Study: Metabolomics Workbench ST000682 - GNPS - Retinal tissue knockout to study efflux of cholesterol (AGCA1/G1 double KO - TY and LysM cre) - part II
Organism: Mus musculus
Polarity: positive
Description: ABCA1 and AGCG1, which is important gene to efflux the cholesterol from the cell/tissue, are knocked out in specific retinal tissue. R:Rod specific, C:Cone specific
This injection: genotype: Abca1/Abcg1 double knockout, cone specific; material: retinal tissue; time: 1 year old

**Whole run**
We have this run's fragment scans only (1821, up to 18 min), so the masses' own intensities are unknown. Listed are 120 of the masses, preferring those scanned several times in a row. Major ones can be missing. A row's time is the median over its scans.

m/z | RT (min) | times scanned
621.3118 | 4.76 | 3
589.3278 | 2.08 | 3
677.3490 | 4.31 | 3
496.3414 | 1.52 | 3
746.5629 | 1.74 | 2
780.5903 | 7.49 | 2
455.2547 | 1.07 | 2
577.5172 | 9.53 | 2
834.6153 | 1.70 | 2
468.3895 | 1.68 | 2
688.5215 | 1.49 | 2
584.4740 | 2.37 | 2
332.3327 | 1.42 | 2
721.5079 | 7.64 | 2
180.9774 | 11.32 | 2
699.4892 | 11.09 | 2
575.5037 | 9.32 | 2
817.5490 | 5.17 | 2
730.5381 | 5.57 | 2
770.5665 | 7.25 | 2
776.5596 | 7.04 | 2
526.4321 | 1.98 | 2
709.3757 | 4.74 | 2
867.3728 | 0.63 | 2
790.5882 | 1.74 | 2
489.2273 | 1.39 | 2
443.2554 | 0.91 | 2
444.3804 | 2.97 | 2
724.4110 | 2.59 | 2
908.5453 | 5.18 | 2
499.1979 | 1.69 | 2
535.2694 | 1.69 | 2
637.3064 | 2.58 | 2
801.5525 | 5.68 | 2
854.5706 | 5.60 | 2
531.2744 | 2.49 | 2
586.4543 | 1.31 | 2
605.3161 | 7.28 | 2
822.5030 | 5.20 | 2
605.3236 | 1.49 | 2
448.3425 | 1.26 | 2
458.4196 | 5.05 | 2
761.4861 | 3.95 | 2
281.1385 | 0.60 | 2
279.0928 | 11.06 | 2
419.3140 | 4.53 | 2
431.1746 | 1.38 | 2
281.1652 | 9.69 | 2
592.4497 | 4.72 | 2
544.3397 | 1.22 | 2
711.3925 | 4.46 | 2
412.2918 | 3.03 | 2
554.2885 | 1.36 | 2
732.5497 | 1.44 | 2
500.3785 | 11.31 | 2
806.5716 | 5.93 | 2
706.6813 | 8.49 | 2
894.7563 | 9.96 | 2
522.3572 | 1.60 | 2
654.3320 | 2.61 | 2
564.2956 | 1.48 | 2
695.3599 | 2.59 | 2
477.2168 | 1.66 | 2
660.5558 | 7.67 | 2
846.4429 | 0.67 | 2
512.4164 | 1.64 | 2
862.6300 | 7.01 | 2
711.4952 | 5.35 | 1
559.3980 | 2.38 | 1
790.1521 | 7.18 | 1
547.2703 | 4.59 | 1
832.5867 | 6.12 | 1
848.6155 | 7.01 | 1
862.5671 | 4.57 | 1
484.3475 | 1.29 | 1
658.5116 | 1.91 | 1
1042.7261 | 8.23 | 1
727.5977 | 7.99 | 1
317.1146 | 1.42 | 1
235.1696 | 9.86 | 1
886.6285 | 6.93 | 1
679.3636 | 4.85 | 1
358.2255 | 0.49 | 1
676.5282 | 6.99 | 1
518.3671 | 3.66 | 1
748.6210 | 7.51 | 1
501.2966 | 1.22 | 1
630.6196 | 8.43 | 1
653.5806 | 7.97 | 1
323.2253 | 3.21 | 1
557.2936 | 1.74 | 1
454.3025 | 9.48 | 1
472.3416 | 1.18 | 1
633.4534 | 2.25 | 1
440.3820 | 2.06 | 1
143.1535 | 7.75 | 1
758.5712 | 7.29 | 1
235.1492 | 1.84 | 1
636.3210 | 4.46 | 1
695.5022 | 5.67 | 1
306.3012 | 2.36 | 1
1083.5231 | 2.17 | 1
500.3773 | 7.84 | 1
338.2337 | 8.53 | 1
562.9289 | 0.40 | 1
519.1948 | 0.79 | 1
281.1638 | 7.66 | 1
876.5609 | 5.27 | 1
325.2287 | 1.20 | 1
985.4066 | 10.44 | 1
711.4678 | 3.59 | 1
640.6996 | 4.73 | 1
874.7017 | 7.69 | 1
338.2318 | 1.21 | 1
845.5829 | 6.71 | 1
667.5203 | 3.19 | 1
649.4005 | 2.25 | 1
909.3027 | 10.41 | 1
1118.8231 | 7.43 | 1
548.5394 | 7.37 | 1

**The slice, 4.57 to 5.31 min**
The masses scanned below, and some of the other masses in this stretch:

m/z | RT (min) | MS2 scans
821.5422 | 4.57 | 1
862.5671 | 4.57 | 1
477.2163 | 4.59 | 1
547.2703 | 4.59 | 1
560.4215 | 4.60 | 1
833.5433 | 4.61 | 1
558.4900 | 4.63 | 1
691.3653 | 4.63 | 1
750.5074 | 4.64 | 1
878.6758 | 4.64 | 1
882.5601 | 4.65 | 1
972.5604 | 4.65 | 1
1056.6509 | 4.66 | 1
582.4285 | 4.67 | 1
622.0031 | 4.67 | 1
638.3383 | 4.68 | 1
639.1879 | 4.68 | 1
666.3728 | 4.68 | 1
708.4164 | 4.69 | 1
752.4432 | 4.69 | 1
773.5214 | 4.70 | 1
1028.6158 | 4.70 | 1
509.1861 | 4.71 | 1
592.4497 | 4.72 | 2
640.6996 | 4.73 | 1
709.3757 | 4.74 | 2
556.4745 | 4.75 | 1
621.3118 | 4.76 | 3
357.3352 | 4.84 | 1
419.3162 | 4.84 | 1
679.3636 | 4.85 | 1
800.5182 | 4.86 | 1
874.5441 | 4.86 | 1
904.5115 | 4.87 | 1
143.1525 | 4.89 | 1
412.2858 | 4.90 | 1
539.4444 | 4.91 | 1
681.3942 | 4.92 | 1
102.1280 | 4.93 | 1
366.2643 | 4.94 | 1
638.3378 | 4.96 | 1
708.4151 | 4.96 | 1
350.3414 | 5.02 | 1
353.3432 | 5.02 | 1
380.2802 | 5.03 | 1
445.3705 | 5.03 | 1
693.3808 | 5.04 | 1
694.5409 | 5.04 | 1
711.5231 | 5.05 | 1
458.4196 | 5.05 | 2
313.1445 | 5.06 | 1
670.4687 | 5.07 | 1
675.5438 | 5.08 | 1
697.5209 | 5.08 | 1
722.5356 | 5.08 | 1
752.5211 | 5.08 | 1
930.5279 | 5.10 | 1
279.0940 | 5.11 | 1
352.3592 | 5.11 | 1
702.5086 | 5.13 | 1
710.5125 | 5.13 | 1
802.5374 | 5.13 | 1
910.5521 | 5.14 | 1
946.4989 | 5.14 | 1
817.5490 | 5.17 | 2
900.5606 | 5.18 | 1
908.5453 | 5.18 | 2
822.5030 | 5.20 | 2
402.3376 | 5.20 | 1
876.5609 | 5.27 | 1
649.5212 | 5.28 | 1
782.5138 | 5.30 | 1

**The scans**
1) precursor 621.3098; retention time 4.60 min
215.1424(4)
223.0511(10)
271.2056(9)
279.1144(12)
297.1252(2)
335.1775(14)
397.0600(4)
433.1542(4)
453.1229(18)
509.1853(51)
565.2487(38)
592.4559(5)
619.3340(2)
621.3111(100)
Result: C33H51O7P2+; most likely C33H50O7P2 as [M+H]+. No structure assigned. Confidence 0.94.
Annotated peaks: 215.1424: C15H19O+ | 223.0511: C11H12O3P+ | 271.2056: C19H27O+ | 279.1144: C15H20O3P+ | 397.0600: C17H19O7P2+ | 433.1542: C19H31O7P2+ | 453.1229: C21H27O7P2+ | 509.1853: C25H35O7P2+ | 565.2487: C29H43O7P2+ loss of C4H8 | 621.3111: C33H51O7P2+ (precursor)

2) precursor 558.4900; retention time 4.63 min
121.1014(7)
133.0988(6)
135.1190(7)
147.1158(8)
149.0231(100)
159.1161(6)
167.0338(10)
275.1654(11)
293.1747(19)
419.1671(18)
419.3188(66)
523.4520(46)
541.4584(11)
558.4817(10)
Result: Precursor loses H2O + NH3 to 523.4520. By mass alone: 159.1161 C12H15+, 121.1014 C9H13+. Formula: undetermined. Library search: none.

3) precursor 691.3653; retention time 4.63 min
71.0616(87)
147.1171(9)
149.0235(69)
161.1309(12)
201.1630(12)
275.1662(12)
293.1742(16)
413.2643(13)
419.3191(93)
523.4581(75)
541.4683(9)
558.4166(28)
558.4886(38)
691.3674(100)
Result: By mass alone: 147.1171 C11H15+. Formula: undetermined. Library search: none.

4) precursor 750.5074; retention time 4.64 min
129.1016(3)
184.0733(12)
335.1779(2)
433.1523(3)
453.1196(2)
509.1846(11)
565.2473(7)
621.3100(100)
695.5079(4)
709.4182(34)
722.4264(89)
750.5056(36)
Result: Tentative composition C42H73NO8P+. Much of the strong signal is not assigned to this ion.

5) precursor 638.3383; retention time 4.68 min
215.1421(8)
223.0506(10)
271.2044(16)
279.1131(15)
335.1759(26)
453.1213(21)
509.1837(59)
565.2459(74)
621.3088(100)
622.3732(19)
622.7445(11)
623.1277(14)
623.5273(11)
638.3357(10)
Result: Appears at about the same time as scan 1, and the two masses fit one molecule, C33H50O7P2, as [M+H]+ there and [M+NH4]+ here. The ion is then C33H54NO7P2+.
Chance of each structure for C33H50O7P2 [M+NH4]+: CC(C)(C)c1ccc(OP2OCC3(CO2)COP(=O)(Oc2ccc(C(C)(C)C)cc2C(C)(C)C)OC3)c(C(C)(C)C)c1: 39% | none of these: 61%
Annotated peaks: 215.1421: C15H19O+ | 271.2044: C19H27O+ | 453.1213: C21H27O7P2+ | 509.1837: C25H35O7P2+ | 565.2459: C29H43O7P2+ loss of C4H11N | 621.3088: C33H51O7P2+ loss of NH3 | 638.3357: C33H54NO7P2+ (precursor)

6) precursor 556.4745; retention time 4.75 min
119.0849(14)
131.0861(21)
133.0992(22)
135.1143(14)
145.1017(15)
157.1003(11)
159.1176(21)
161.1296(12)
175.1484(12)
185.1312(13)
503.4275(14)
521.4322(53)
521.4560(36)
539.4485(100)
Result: Precursor loses NH3 to 539.4485. Ranked ion formulas (unconfirmed): C36H62NO3+, score 0.69. Assuming C36H62NO3+: peaks explained: 539.4485 C36H59O3+, 521.4322 C36H57O2+, 503.4275 C36H55O+, 175.1484 C13H19+, 159.1176 C12H15+, 157.1003 C12H13+, 145.1017 C11H13+, 131.0861 C10H11+, 119.0849 C9H11+. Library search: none.

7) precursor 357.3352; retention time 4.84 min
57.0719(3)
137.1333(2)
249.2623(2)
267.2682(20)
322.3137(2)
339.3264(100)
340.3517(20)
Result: C22H45O3+; most likely C22H44O3 as [M+H]+. No structure assigned. Confidence 0.97. Likely class: Fatty Acyls.
Chance of each structure for C22H44O3 [M+H]+: 3-hydroxybutyl octadecanoate, CCCCCCCCCCCCCCCCCC(=O)OCCC(C)O: 18% | 2-hydroxybutyl octadecanoate, CCCCCCCCCCCCCCCCCC(=O)OCC(O)CC: 4% | none of these: 78%
Annotated peaks: 267.2682: C18H35O+ loss of C4H10O2 | 339.3264: C22H43O2+ loss of H2O

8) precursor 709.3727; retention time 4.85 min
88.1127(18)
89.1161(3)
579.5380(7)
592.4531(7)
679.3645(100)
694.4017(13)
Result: Precursor loses CH2O to 679.3645. By mass alone: 88.1127 C5H14N+. Formula: undetermined. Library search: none.

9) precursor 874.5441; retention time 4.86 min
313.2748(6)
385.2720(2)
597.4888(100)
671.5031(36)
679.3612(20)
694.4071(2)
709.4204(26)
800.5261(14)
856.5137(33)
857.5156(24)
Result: [M+NH4]+ of PI 36:5, C45H77O13P (rule-based lipid annotation). Sum composition; the individual chains are not resolved.
Annotated peaks: 313.2748: C19H37O3+ | 671.5031: C38H72O7P+ | 856.5137: C45H77O13P+• | 857.5156: C45H78O13P+ loss of NH3

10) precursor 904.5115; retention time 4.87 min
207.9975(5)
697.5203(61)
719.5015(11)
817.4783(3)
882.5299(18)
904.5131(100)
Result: Tentatively the lipid PS 44:11 (C50H76NO10P, [M+Na]+). Another ion of the same compound would help confirm this. Confidence 0.69.
Annotated peaks: 207.9975: C3H8NNaO6P+ | 904.5131: C50H76NNaO10P+ (precursor)

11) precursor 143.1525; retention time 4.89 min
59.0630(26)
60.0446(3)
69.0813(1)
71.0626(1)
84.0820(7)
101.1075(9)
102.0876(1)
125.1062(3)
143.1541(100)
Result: By mass alone: 101.1075 C5H13N2+. Formula: undetermined. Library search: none.

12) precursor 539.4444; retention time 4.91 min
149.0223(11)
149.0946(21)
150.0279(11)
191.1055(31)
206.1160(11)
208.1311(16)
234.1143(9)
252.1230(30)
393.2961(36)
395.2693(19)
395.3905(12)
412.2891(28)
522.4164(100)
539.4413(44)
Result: Tentative composition C31H59N2O5+. Confidence 0.56.
Annotated peaks: 191.1055: C12H15O2+ | 252.1230: C13H18NO4+ | 395.3905: C26H51O2+ | 522.4164: C31H56NO5+ loss of NH3 | 539.4413: C31H59N2O5+ (precursor)

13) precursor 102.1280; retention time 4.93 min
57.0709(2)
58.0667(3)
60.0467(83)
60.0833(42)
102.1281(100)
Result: Tentative composition C6H16N+.

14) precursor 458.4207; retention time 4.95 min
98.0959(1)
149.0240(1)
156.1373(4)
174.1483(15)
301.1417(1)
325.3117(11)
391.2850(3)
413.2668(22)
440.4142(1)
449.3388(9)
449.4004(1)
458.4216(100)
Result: Tentative composition C27H56NO4+.

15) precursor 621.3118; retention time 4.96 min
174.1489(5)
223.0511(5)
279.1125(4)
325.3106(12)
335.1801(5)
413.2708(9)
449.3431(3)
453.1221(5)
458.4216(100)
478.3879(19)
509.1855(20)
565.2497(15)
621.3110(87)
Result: Tentative composition C33H51O7P2+.

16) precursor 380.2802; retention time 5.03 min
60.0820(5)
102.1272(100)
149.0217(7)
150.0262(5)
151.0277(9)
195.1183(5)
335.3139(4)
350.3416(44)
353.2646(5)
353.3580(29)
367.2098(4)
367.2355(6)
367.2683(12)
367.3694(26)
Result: Tentative composition C22H38NO4+.

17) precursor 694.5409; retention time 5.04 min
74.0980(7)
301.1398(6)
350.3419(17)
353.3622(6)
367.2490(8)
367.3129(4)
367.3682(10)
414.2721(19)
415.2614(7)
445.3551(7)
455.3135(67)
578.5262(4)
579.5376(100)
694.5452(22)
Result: Tentative composition C37H77NO8P+.

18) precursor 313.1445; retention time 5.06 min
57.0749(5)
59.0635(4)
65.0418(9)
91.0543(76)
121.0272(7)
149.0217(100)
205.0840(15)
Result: Tentative composition C19H21O4+. A better scan would help confirm this.

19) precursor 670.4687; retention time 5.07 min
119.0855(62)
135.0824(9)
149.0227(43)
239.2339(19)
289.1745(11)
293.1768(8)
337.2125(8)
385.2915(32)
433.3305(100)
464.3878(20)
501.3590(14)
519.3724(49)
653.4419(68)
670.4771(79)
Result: Precursor loses NH3 to 653.4419. By mass alone: 119.0855 C9H11+. Formula: undetermined. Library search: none.

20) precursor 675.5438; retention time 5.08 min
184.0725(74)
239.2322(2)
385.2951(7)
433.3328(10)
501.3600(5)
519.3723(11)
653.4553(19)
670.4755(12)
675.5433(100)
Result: [M+H]+ of SM 32:1;O2, C37H75N2O6P (rule-based lipid annotation). Sum composition; the individual chains are not resolved.
Annotated peaks: 184.0725: C5H15NO4P+ | 675.5433: C37H76N2O6P+ (precursor)

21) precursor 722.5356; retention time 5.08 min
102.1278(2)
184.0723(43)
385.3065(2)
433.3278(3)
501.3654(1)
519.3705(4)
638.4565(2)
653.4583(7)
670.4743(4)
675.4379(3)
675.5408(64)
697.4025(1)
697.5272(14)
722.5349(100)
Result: Tentative composition C38H77NO9P+.

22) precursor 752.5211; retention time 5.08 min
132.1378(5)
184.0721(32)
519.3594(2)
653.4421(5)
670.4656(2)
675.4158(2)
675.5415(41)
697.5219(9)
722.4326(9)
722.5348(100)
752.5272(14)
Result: Tentative composition C42H75NO8P+. Much of the strong signal is not assigned to this ion.

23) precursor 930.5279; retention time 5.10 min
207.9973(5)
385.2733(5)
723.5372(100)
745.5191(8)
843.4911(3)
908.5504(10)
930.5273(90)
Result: Tentative composition C52H78NNaO10P+. Another ion of the same compound would help confirm this.

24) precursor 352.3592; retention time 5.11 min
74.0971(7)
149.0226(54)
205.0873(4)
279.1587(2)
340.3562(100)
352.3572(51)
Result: Tentative composition C23H46NO+. A better scan would help confirm this. Confidence 0.68.
Annotated peaks: 74.0971: C4H12N+ | 352.3572: C23H46NO+ (precursor)

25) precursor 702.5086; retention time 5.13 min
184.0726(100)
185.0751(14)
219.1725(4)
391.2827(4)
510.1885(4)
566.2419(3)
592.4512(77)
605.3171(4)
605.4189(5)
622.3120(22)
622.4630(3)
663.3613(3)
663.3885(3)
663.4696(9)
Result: Lipid: PC 30:2 (C38H72NO8P, [M+H]+).
Annotated peaks: 184.0726: C5H15NO4P+ | 391.2827: C24H39O4+ | 592.4512: C35H63NO4P+ | 605.4189: C32H62O8P+ loss of C6H11N

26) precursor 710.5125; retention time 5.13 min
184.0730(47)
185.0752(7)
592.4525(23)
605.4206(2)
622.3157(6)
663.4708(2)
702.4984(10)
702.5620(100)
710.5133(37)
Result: Tentative composition C40H73NO7P+. Much of the strong signal is not assigned to this ion.

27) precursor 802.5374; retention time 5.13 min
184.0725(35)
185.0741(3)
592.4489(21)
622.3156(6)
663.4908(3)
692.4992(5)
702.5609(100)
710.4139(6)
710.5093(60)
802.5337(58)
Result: Tentative composition C46H77NO8P+. Confidence 0.70.
Annotated peaks: 184.0725: C5H15NO4P+ | 592.4489: C35H63NO4P+ | 692.4992: C40H71NO6P+ | 702.5609: C43H77NO4P+ loss of C3O4 | 710.5093: C40H73NO7P+ loss of C6H4O | 802.5337: C46H77NO8P+ (precursor)

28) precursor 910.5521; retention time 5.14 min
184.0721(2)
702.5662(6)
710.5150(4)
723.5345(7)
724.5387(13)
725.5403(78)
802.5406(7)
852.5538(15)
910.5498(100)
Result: Tentatively the lipid PS 46:12 (C52H78NO10P, [M+H]+). The selected precursor is its M+2 isotope peak. Confidence 0.62.

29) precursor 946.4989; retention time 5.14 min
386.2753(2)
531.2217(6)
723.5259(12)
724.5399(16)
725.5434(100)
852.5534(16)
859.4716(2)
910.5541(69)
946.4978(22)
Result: Tentatively the lipid PS 46:12 (C52H78NO10P, [M+K]+). Another ion of the same compound would help confirm this. Confidence 0.68.

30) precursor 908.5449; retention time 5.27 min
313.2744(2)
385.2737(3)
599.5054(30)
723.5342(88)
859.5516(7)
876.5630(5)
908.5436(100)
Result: Comes out with scan 29, and together they fit one molecule, C52H78NO10P, as [M+K]+ there and [M+H]+ here. phosphatidylserine; PS 46:12; C52H78NO10P; [M+H]+.
Annotated peaks: 599.5054: C39H67O4+ | 908.5436: C52H79NO10P+ (precursor)

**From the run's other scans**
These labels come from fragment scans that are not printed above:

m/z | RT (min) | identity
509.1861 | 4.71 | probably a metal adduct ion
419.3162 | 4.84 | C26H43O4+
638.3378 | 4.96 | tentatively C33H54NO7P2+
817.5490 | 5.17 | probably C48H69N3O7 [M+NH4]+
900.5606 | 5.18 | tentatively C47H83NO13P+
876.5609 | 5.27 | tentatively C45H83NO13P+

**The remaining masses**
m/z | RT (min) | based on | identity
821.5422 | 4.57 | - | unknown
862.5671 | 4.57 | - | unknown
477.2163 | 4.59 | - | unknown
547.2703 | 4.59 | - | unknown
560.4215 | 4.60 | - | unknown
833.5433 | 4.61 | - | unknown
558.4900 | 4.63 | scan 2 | unknown
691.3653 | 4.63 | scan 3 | unknown
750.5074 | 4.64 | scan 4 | tentatively C42H73NO8P+ (the spectrum may be mixed)
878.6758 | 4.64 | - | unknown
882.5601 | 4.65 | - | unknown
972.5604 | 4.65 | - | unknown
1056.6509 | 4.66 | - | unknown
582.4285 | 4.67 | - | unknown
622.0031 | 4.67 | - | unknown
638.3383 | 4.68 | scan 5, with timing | probably [M+NH4]+ of the molecule that gives 621.3118 (C33H50O7P2)
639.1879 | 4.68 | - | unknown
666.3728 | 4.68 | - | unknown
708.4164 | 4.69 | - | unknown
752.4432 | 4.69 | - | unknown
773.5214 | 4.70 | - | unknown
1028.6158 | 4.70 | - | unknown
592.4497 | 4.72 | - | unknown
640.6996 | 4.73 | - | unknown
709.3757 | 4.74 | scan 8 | unknown
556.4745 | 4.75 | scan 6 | unknown
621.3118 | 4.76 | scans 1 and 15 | probably C33H50O7P2 [M+H]+
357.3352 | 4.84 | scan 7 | probably C22H44O3 [M+H]+
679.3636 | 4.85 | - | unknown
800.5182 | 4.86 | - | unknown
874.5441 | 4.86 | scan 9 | PI 36:5, C45H77O13P [M+NH4]+
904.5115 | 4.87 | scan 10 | tentatively PS 44:11, C50H76NO10P [M+Na]+
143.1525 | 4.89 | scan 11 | unknown
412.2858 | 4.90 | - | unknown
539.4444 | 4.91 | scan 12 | tentatively C31H59N2O5+
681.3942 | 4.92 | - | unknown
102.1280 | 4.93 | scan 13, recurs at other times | tentatively C6H16N+ (perhaps background, or a peak's tail)
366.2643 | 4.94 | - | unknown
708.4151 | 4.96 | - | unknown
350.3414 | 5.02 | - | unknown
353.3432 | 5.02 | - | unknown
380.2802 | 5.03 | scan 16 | tentatively C22H38NO4+
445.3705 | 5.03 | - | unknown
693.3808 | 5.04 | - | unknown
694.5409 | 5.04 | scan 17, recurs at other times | tentatively C37H77NO8P+ (perhaps background, or a peak's tail)
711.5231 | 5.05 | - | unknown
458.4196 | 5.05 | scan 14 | tentatively C27H56NO4+
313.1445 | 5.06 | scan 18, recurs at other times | tentatively C19H21O4+ (perhaps background, or a peak's tail)
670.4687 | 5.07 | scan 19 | unknown
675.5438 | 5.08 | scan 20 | SM 32:1;O2, C37H75N2O6P [M+H]+
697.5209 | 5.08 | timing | probably [M+Na]+ of the molecule that gives 675.5438 (SM 32:1;O2)
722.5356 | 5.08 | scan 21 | tentatively C38H77NO9P+
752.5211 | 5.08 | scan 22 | tentatively C42H75NO8P+ (the spectrum may be mixed)
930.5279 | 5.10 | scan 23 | tentatively C52H78NNaO10P+
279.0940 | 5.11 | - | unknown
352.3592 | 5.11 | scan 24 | tentatively C23H46NO+
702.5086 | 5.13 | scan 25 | PC 30:2, C38H72NO8P [M+H]+
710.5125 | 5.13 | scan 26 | tentatively C40H73NO7P+ (the spectrum may be mixed)
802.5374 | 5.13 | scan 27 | tentatively C46H77NO8P+
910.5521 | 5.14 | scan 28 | perhaps an isotope peak of C52H79NO10P+
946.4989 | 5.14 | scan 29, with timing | probably [M+K]+ of the molecule that gives 908.5453 (PS 46:12)
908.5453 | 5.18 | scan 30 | PS 46:12, C52H78NO10P [M+H]+
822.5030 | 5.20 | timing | probably [M+Na]+ of the molecule that gives 817.5490 (C48H69N3O7)
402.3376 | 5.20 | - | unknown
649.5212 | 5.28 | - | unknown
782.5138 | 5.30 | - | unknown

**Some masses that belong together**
- At 4.76 min, 2 masses probably come from one molecule, C33H50O7P2: 621.3118 [M+H]+ and 638.3383 [M+NH4]+.
- At 5.08 min, 2 masses probably come from one molecule, SM 32:1;O2 (C37H75N2O6P): 675.5438 [M+H]+ and 697.5209 [M+Na]+.
- At 5.17 min, 2 masses probably come from one molecule, C48H69N3O7: 817.5490 [M+NH4]+ and 822.5030 [M+Na]+.
- At 5.18 min, 2 masses probably come from one molecule, PS 46:12 (C52H78NO10P): 908.5453 [M+H]+ and 946.4989 [M+K]+.